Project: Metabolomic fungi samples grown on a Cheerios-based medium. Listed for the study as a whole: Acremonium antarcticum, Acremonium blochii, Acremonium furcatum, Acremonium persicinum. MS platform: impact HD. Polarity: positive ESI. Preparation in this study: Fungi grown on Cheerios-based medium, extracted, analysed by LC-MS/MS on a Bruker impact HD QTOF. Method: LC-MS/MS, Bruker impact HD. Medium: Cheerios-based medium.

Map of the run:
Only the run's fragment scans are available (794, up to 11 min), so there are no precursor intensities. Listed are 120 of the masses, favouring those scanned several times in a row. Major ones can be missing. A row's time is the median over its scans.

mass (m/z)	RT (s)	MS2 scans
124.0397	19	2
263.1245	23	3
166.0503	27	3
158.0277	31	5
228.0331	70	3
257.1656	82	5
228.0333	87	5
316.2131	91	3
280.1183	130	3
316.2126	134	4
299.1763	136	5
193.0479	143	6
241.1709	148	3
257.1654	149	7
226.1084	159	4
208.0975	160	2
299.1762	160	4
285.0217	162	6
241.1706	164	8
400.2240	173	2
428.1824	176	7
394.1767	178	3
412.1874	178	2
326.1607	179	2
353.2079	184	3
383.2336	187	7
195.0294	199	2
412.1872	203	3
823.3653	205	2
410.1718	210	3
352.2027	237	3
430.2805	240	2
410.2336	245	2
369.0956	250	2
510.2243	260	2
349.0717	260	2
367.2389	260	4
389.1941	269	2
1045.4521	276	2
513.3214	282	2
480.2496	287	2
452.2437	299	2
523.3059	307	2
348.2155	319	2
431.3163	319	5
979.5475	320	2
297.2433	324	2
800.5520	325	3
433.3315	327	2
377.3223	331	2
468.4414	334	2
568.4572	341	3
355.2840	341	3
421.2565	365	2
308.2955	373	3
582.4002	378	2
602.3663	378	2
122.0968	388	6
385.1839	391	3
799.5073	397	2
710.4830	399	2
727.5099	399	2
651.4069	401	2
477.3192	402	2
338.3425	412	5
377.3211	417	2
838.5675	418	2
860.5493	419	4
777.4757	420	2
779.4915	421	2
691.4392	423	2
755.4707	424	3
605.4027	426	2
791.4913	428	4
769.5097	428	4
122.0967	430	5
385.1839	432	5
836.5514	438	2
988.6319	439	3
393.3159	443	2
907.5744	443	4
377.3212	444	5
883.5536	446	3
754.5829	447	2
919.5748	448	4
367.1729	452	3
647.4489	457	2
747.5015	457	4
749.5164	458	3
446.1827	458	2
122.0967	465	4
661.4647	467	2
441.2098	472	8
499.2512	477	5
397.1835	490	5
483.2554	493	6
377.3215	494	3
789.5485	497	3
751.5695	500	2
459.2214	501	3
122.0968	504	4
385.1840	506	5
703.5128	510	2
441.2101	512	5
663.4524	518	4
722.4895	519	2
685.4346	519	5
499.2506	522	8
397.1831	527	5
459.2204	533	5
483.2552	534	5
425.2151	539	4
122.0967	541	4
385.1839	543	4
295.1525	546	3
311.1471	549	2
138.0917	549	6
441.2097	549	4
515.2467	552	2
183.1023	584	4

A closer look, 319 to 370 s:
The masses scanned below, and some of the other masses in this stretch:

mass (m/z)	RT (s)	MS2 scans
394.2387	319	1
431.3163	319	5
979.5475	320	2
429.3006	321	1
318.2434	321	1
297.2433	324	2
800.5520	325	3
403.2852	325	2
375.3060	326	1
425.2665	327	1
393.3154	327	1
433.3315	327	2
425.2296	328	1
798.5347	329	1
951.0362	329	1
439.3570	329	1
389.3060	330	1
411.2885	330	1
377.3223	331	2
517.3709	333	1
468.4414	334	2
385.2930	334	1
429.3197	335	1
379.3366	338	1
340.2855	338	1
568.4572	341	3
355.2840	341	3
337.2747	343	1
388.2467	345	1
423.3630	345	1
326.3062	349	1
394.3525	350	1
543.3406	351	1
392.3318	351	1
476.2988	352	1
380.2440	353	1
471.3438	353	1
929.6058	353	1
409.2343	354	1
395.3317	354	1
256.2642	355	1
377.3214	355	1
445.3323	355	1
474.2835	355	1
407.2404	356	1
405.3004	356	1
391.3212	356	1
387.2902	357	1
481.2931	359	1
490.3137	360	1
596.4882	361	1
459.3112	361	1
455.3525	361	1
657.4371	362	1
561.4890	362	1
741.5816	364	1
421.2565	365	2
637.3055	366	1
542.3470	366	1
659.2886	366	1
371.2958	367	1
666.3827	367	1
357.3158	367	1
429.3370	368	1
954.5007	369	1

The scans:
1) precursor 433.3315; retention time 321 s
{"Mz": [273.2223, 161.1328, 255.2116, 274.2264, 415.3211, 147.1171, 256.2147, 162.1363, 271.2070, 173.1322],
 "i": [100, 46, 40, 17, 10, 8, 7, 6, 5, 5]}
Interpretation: Tentatively Barbourgenin, CC1C2C(CC3C4CCC5CC(O)CCC5(C)C4CCC32C)OC12CCC(CO)CO2 or a related isomer (C27H44O4, [M+H]+).
Fragment ions: 147.1171 = C11H15+ | 161.1328 = C12H17+ | 173.1322 = C13H17+ | 255.2116 = C19H27+ | 271.2070 = C19H27O+ | 273.2223 = C19H29O+ | 415.3211 = C27H43O3+ (H2O lost)

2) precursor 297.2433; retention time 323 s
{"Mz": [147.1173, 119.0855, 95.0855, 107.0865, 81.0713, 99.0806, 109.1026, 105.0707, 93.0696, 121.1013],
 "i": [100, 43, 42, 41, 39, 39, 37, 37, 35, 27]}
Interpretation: C18H33O3+; most likely C18H32O3 as [M+H]+. No structure assigned.
Fragment ions: 93.0696 = C7H9+ | 95.0855 = C7H11+ | 99.0806 = C6H11O+ | 105.0707 = C8H9+ | 107.0865 = C8H11+ | 119.0855 = C9H11+ | 121.1013 = C9H13+ | 147.1173 = C11H15+

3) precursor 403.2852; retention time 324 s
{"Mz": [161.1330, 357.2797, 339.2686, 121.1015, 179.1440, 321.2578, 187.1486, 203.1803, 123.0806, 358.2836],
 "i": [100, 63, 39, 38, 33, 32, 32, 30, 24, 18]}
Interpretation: C25H39O4+; most likely C25H38O4 as [M+H]+. No structure assigned.
Fragment ions: 121.1015 = C9H13+ | 161.1330 = C12H17+ | 179.1440 = C12H19O+ | 187.1486 = C14H19+ | 203.1803 = C15H23+ | 321.2578 = C24H33+ | 339.2686 = C24H35O+ (CH2O2 + H2O lost) | 357.2797 = C24H37O2+ (CH2O2 lost)

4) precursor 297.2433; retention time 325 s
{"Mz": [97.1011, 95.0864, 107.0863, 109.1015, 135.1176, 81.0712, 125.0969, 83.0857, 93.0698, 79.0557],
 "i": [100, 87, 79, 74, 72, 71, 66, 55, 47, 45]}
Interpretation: A weak lead: FA 18:2;O, C18H32O3, [M+H]+.
Fragment ions: 83.0857 = C6H11+ | 93.0698 = C7H9+ | 95.0864 = C7H11+ | 97.1011 = C7H13+ | 107.0863 = C8H11+ | 109.1015 = C8H13+ | 125.0969 = C8H13O+ | 135.1176 = C10H15+

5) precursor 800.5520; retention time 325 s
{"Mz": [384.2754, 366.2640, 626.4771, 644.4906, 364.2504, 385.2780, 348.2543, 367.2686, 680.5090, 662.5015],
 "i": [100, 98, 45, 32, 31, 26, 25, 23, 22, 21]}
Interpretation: No annotation.

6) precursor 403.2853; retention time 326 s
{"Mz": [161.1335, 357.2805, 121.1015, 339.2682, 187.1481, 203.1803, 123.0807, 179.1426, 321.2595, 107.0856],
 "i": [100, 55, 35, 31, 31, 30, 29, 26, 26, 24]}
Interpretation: C25H39O4+; most likely C25H38O4 as [M+H]+. No structure assigned.
Fragment ions: 107.0856 = C8H11+ | 121.1015 = C9H13+ | 161.1335 = C12H17+ | 187.1481 = C14H19+ | 203.1803 = C15H23+ | 321.2595 = C24H33+ | 339.2682 = C24H35O+ (CH2O2 + H2O lost) | 357.2805 = C24H37O2+ (CH2O2 lost)

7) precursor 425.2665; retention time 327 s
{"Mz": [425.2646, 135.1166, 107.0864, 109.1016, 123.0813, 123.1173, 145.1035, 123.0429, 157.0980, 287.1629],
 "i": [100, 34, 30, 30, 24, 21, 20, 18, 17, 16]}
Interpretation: Comes out with scan 3, and the two masses fit one molecule, C25H38O4, as [M+H]+ there and [M+Na]+ here. The ion is then C25H38NaO4+.
Fragment ions: 107.0864 = C8H11+ | 109.1016 = C8H13+ | 123.0429 = C5H8NaO2+ | 123.1173 = C9H15+ | 135.1166 = C10H15+ | 287.1629 = C16H24NaO3+ | 425.2646 = C25H38NaO4+ (precursor)
Possible structures for C25H38O4 [M+Na]+ (probability): Oxprenoate, CCCC1CC2=CC(=O)CCC2(C)C2CCC3(C)C(CCC3(O)CCC(=O)O)C12: 0.11 | fusarielin A, CC=C(C)C1C(C=CC=C(C)C(O)C(C)CO)C2CC3OC3(C)CC2C2OC21C: 0.05 | other: 0.84

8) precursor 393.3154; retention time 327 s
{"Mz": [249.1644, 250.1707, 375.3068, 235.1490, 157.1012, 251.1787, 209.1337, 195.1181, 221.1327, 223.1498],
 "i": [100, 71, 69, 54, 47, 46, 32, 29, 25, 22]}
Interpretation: Tentative composition C28H41O+.
Fragment ions: 157.1012 = C12H13+ | 195.1181 = C15H15+ | 209.1337 = C16H17+ | 221.1327 = C17H17+ | 223.1498 = C17H19+ | 235.1490 = C18H19+ | 249.1644 = C19H21+ | 375.3068 = C28H39+ (H2O lost)

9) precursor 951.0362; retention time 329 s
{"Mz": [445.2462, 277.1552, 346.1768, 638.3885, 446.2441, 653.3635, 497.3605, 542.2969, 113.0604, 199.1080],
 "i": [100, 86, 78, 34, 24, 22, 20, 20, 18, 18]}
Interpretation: Small ions: 113.0604 C6H9O2+.

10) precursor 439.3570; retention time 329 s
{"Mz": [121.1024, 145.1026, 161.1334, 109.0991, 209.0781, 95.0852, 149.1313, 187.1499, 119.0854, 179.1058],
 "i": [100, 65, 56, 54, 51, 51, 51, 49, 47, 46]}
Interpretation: Composition C30H47O2+; not identified further.

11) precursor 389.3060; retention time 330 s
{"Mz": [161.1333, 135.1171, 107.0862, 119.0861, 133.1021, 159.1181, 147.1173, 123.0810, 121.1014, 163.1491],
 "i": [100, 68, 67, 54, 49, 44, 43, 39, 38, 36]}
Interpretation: C25H41O3+; most likely C25H40O3 as [M+H]+. No structure assigned.
Fragment ions: 107.0862 = C8H11+ | 119.0861 = C9H11+ | 121.1014 = C9H13+ | 133.1021 = C10H13+ | 135.1171 = C10H15+ | 147.1173 = C11H15+ | 159.1181 = C12H15+ | 161.1333 = C12H17+ | 163.1491 = C12H19+

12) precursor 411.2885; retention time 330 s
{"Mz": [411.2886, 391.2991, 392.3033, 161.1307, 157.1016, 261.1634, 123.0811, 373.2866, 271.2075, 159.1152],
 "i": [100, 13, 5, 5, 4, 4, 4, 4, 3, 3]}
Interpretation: Elutes with scan 11, and together they fit one molecule, C25H40O3, as [M+H]+ there and [M+Na]+ here. The ion is then C25H40NaO3+.

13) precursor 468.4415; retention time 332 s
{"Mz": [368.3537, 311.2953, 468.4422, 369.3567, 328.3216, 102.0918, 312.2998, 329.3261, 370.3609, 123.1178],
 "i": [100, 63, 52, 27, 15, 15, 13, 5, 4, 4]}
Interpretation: Tentatively CCCCCCCCCCCCCCCCCC(=O)OCCN1C(C)(C)CC(O)CC1(C)C or a related isomer (C29H57NO3, [M+H]+).
Fragment ions: 102.0918 = C5H12NO+ | 123.1178 = C9H15+ | 311.2953 = C20H39O2+ | 328.3216 = C20H42NO2+ | 368.3537 = C23H46NO2+ | 468.4422 = C29H58NO3+ (precursor)

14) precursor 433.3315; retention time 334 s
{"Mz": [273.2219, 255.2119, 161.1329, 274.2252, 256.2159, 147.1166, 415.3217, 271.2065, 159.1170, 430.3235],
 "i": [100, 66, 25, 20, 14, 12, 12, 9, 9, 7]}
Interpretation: Tentatively Barbourgenin, CC1C2C(CC3C4CCC5CC(O)CCC5(C)C4CCC32C)OC12CCC(CO)CO2 or a related isomer (C27H44O4, [M+H]+).
Fragment ions: 147.1166 = C11H15+ | 159.1170 = C12H15+ | 161.1329 = C12H17+ | 255.2119 = C19H27+ | 271.2065 = C19H27O+ | 273.2219 = C19H29O+ | 415.3217 = C27H43O3+ (H2O lost)

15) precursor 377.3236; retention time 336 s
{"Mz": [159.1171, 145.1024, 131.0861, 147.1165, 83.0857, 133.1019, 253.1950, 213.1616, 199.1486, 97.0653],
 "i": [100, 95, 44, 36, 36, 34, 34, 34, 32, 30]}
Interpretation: Small ions: 159.1171 C12H15+, 145.1024 C11H13+, 133.1019 C10H13+, 131.0861 C10H11+, 97.0653 C6H9O+, 83.0857 C6H11+.

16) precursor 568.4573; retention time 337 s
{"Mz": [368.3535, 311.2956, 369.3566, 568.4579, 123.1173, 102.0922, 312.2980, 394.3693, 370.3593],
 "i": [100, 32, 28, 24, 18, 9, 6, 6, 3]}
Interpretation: C33H62NO6+; most likely C33H61NO6 as [M+H]+. No structure assigned.
Fragment ions: 102.0922 = C5H12NO+ | 123.1173 = C9H15+ | 311.2956 = C20H39O2+ | 368.3535 = C23H46NO2+ | 394.3693 = C25H48NO2+ | 568.4579 = C33H62NO6+ (precursor)
Possible structures for C33H61NO6 [M+H]+ (probability): CCCCCCCCCCCCCCCCCC(=O)OCCN1C(C)(C)CC(OC(=O)CCC(=O)O)CC1(C)C (in silico): 0.21 | other: 0.79

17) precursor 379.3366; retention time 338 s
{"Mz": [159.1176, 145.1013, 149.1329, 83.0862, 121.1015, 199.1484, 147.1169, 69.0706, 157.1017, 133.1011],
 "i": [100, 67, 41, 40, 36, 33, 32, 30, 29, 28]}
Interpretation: Composition C28H43+; not identified further.
Fragment ions: 69.0706 = C5H9+ | 83.0862 = C6H11+ | 121.1015 = C9H13+ | 133.1011 = C10H13+ | 145.1013 = C11H13+ | 147.1169 = C11H15+ | 149.1329 = C11H17+ | 157.1017 = C12H13+ | 159.1176 = C12H15+ | 199.1484 = C15H19+

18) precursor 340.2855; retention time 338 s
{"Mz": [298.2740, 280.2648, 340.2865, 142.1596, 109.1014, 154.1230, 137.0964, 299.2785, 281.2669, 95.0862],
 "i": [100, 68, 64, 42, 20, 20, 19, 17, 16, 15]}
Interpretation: C20H38NO3+; most likely C20H37NO3 as [M+H]+. No structure assigned.
Fragment ions: 95.0862 = C7H11+ | 109.1014 = C8H13+ | 137.0964 = C9H13O+ | 142.1596 = C9H20N+ | 154.1230 = C9H16NO+ | 280.2648 = C18H34NO+ (C2H4O2 lost) | 298.2740 = C18H36NO2+ (C2H2O lost) | 340.2865 = C20H38NO3+ (precursor)

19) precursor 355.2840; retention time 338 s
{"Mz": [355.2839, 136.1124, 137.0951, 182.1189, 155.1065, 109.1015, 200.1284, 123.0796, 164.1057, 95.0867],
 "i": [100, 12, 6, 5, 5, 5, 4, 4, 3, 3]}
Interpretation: Tentative composition C21H39O4+. This scan alone may not settle the call.

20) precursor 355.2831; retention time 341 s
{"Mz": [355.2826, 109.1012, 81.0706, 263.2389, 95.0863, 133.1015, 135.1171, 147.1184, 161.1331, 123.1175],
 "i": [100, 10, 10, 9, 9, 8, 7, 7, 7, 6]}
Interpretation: Level 3: C21H38O4 | [M+H]+ | MG 18:2 or isomer.
Fragment ions: 81.0706 = C6H9+ | 95.0863 = C7H11+ | 109.1012 = C8H13+ | 123.1175 = C9H15+ | 133.1015 = C10H13+ | 135.1171 = C10H15+ | 161.1331 = C12H17+ | 263.2389 = C18H31O+ (C3H8O3 lost) | 355.2826 = C21H39O4+ (precursor)

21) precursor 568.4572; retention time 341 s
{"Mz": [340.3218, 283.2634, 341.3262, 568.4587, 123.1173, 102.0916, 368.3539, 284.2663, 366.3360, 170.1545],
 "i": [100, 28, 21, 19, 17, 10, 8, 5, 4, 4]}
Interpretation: C33H62NO6+; most likely C33H61NO6 as [M+H]+. No structure assigned. This scan alone may not settle the call.
Fragment ions: 102.0916 = C5H12NO+ | 123.1173 = C9H15+ | 283.2634 = C18H35O2+ | 340.3218 = C21H42NO2+ | 368.3539 = C23H46NO2+ | 568.4587 = C33H62NO6+ (precursor)
Possible structures for C33H61NO6 [M+H]+ (probability): CCCCCCCCCCCCCCCCCC(=O)OCCN1C(C)(C)CC(OC(=O)CCC(=O)O)CC1(C)C (in silico): 0.15 | other: 0.85

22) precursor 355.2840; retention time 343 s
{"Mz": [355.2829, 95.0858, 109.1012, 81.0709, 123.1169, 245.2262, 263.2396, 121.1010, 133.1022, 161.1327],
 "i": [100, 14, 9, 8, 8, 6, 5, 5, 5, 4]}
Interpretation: Small ions: 133.1022 C10H13+, 123.1169 C9H15+, 121.1010 C9H13+, 109.1012 C8H13+, 95.0858 C7H11+, 81.0709 C6H9+.

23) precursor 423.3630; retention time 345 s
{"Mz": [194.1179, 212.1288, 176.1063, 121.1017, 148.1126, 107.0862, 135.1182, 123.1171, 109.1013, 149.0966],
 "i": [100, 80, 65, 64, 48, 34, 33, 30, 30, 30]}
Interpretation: Small ions: 149.0966 C10H13O+, 148.1126 C10H14N+, 123.1171 C9H15+, 121.1017 C9H13+, 109.1013 C8H13+, 107.0862 C8H11+.

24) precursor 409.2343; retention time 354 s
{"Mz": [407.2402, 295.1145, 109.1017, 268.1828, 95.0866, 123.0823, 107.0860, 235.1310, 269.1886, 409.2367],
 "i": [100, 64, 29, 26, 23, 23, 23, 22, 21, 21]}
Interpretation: Small ions: 109.1017 C8H13+, 107.0860 C8H11+, 95.0866 C7H11+.

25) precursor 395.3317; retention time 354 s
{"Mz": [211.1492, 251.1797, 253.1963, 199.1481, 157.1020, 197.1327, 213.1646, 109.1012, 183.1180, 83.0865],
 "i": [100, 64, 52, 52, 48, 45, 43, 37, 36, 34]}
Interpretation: Composition C28H43O+; not identified further.
Fragment ions: 83.0865 = C6H11+ | 109.1012 = C8H13+ | 157.1020 = C12H13+ | 183.1180 = C14H15+ | 197.1327 = C15H17+ | 199.1481 = C15H19+ | 211.1492 = C16H19+ | 213.1646 = C16H21+ | 251.1797 = C19H23+ | 253.1963 = C19H25+
Possible structures (probability): Cerevisterol, CC(C)C(C)C=CC(C)C1CCC2C3=CC(O)C4(O)CC(O)CCC4(C)C3CCC21C as [M+H-2H2O]+: 0.17 | ergosta-5,7,22,24(28)-tetraen-3beta-ol, C=C(C=CC(C)C1CCC2C3=CC=C4CC(O)CCC4(C)C3CCC21C)C(C)C as [M+H]+: 0.14 | 2beta,3beta,12alpha-trihydroxyergosta-7,22-diene, CC(C)C(C)C=CC(C)C1CCC2C3=CCC4CC(O)C(O)CC4(C)C3CC(O)C21C as [M+H-2H2O]+: 0.06 | other: 0.63

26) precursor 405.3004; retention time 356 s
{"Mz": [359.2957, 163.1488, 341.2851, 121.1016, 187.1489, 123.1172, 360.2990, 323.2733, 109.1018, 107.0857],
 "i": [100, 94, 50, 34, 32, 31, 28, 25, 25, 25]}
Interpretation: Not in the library, but it fragments like Lithocholic acid (CC(CCC(=O)O)C1CCC2C3CCC4CC(O)CCC4(C)C3CCC12C) offset by +27.9949 = +CO. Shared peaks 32, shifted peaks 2. That gives C25H40O4 ([M+H]+). The scaffold is a hypothesis.
Fragment ions: 107.0857 = C8H11+ | 109.1018 = C8H13+ | 121.1016 = C9H13+ | 123.1172 = C9H15+ | 163.1488 = C12H19+ | 187.1489 = C14H19+ | 323.2733 = C24H35+ | 341.2851 = C24H37O+ (CH2O2 + H2O lost) | 359.2957 = C24H39O2+ (CH2O2 lost)

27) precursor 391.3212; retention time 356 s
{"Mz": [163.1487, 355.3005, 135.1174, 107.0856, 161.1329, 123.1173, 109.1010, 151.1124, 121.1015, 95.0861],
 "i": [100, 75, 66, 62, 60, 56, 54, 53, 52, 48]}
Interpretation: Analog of 9-acetyl-17-hydroxy-10,14-dimethyl-20-oxahexacyclo[11.9.0.0<2,10>.0<4,9>.0<14, 19>.0<19,21>]docosane (CC(=O)C12CCCCC1CC1C3CC4OC45CC(O)CCC5(C)C3CCC12C); mass difference +4.0313, +H4. (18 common, 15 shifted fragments) That gives C25H42O3 ([M+H]+). Treat the relationship as a lead only.
Fragment ions: 95.0861 = C7H11+ | 107.0856 = C8H11+ | 109.1010 = C8H13+ | 121.1015 = C9H13+ | 123.1173 = C9H15+ | 135.1174 = C10H15+ | 151.1124 = C10H15O+ | 161.1329 = C12H17+ | 163.1487 = C12H19+ | 355.3005 = C25H39O+ (2 H2O lost)

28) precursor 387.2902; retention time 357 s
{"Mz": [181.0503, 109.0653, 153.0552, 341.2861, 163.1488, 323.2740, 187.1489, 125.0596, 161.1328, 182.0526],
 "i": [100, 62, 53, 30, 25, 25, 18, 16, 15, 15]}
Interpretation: Tentative composition C25H39O3+.
Fragment ions: 109.0653 = C7H9O+ | 125.0596 = C7H9O2+ | 153.0552 = C8H9O3+ | 161.1328 = C12H17+ | 163.1488 = C12H19+ | 187.1489 = C14H19+ | 323.2740 = C24H35+ (CH2O2 + H2O lost) | 341.2861 = C24H37O+ (CH2O2 lost)

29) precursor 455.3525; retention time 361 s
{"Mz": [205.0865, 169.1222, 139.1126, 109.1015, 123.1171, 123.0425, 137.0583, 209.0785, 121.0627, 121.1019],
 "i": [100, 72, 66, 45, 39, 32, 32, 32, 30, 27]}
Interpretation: Composition C30H47O3+; not identified further.
Fragment ions: 109.1015 = C8H13+ | 121.1019 = C9H13+ | 123.1171 = C9H15+ | 139.1126 = C9H15O+ | 169.1222 = C10H17O2+ | 205.0865 = C12H13O3+

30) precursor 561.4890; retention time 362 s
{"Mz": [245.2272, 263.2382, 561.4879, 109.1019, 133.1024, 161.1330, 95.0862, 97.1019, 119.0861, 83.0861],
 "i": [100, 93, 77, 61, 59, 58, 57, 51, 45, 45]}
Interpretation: Composition C36H65O4+; not identified further. Likely class: Fatty Acyls.
Fragment ions: 83.0861 = C6H11+ | 95.0862 = C7H11+ | 97.1019 = C7H13+ | 109.1019 = C8H13+ | 119.0861 = C9H11+ | 133.1024 = C10H13+ | 161.1330 = C12H17+ | 245.2272 = C18H29+ | 263.2382 = C18H31O+ | 561.4879 = C36H65O4+ (precursor)

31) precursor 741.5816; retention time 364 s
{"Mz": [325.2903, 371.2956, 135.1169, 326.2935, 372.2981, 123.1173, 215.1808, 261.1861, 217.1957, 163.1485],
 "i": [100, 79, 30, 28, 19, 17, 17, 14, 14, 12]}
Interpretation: Tentative composition C50H77O4+.
Fragment ions: 123.1173 = C9H15+ | 135.1169 = C10H15+ | 163.1485 = C12H19+ | 215.1808 = C16H23+ | 217.1957 = C16H25+ | 261.1861 = C17H25O2+ | 325.2903 = C24H37+ | 371.2956 = C25H39O2+

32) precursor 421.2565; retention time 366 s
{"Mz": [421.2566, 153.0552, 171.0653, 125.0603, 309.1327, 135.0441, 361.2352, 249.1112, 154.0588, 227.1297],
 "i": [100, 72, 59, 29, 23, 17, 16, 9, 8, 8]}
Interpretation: Tentative composition C22H38NaO6+.
Fragment ions: 125.0603 = C7H9O2+ | 135.0441 = C8H7O2+ | 153.0552 = C8H9O3+ | 171.0653 = C8H11O4+ | 249.1112 = C12H18NaO4+ | 309.1327 = C14H22NaO6+ | 361.2352 = C20H34NaO4+ (C2H4O2 lost) | 421.2566 = C22H38NaO6+ (precursor)

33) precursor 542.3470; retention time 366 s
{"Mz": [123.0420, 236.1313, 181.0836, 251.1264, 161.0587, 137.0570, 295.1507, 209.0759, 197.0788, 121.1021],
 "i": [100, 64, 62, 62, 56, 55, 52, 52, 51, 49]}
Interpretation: Tentative composition C30H49NNaO6+.
Fragment ions: 121.1021 = C9H13+ | 123.0420 = C5H8NaO2+ | 137.0570 = C6H10NaO2+ | 161.0587 = C8H10NaO2+ | 181.0836 = C8H14NaO3+ | 197.0788 = C8H14NaO4+ | 251.1264 = C12H20NaO4+

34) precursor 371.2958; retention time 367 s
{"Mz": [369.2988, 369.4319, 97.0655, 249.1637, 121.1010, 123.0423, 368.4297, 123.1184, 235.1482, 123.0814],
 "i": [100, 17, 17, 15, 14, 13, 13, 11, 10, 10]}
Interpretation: Small ions: 121.1010 C9H13+, 97.0655 C6H9O+.

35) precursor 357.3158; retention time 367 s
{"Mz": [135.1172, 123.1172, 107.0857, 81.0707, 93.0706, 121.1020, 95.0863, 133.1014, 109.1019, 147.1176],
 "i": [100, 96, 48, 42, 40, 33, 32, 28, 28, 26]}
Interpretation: C25H41O+; most likely C25H40O as [M+H]+. No structure assigned.
Fragment ions: 81.0707 = C6H9+ | 93.0706 = C7H9+ | 95.0863 = C7H11+ | 107.0857 = C8H11+ | 109.1019 = C8H13+ | 121.1020 = C9H13+ | 123.1172 = C9H15+ | 133.1014 = C10H13+ | 135.1172 = C10H15+ | 147.1176 = C11H15+

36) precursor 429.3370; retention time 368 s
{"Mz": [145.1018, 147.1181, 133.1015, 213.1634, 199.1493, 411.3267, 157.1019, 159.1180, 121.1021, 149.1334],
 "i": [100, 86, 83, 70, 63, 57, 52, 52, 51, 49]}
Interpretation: Composition C28H45O3+; not identified further.
Fragment ions: 121.1021 = C9H13+ | 133.1015 = C10H13+ | 145.1018 = C11H13+ | 147.1181 = C11H15+ | 149.1334 = C11H17+ | 157.1019 = C12H13+ | 159.1180 = C12H15+ | 199.1493 = C15H19+ | 411.3267 = C28H43O2+ (H2O lost)

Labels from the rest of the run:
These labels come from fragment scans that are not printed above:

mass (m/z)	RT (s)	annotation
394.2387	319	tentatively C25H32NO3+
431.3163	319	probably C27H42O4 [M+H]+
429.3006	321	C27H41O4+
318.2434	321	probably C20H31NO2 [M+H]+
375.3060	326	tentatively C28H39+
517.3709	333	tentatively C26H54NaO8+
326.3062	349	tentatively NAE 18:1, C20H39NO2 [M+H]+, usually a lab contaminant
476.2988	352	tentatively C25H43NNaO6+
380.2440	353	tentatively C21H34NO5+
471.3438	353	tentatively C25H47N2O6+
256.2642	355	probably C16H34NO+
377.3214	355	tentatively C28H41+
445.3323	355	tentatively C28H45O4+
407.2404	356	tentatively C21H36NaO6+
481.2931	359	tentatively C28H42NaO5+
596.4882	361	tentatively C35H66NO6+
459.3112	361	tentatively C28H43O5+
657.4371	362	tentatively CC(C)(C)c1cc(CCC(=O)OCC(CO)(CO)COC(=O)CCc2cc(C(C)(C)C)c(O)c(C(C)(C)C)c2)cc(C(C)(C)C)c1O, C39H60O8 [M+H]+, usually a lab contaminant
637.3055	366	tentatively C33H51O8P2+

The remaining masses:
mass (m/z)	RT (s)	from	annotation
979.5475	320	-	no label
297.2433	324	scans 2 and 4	tentatively FA 18:2;O, C18H32O3 [M+H]+
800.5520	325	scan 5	no label
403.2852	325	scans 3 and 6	probably C25H38O4 [M+H]+
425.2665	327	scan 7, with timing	probably [M+Na]+ of the molecule that gives 403.2852 (C25H38O4)
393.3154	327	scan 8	tentatively C28H41O+
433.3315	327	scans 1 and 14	tentatively Barbourgenin or an isomer, C27H44O4 [M+H]+
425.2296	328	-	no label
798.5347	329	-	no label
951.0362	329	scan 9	no label
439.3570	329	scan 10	probably C30H47O2+
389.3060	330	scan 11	probably C25H40O3 [M+H]+
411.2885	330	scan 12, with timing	probably [M+Na]+ of the molecule that gives 389.3060 (C25H40O3)
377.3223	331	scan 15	no label
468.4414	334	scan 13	tentatively CCCCCCCCCCCCCCCCCC(=O)OCCN1C(C)(C)CC(O)CC1(C)C or an isomer, C29H57NO3 [M+H]+, usually a lab contaminant
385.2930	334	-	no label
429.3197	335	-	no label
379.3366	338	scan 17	C28H43+
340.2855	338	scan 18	probably C20H37NO3 [M+H]+
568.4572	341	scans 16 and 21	probably C33H61NO6 [M+H]+
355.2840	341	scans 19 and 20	tentatively MG 18:2 or an isomer, C21H38O4 [M+H]+
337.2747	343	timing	probably [M+H-H2O]+ of the molecule that gives 355.2840 (tentatively MG 18:2 or an isomer)
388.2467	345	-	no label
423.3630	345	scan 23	no label
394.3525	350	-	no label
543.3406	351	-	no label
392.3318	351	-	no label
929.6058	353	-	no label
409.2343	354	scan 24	no label
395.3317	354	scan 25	C28H43O+
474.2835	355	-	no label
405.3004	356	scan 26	probably C25H40O4 [M+H]+
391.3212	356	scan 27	probably C25H42O3 [M+H]+
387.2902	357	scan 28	tentatively C25H39O3+
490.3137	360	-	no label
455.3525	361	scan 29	C30H47O3+
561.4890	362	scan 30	C36H65O4+
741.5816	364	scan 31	tentatively C50H77O4+
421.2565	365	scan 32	tentatively C22H38NaO6+
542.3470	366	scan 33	tentatively C30H49NNaO6+
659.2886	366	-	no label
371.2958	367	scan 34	no label
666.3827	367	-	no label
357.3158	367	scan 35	probably C25H40O [M+H]+
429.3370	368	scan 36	C28H45O3+
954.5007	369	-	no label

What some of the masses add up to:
- At 325 s, 2 masses probably come from one molecule, C25H38O4: 403.2852 [M+H]+ and 425.2665 [M+Na]+.
- At 330 s, 2 masses probably come from one molecule, C25H40O3: 389.3060 [M+H]+ and 411.2885 [M+Na]+.
- At 341 s, 2 masses probably come from one molecule, tentatively MG 18:2 or an isomer (C21H38O4): 355.2840 [M+H]+ and 337.2747 [M+H-H2O]+.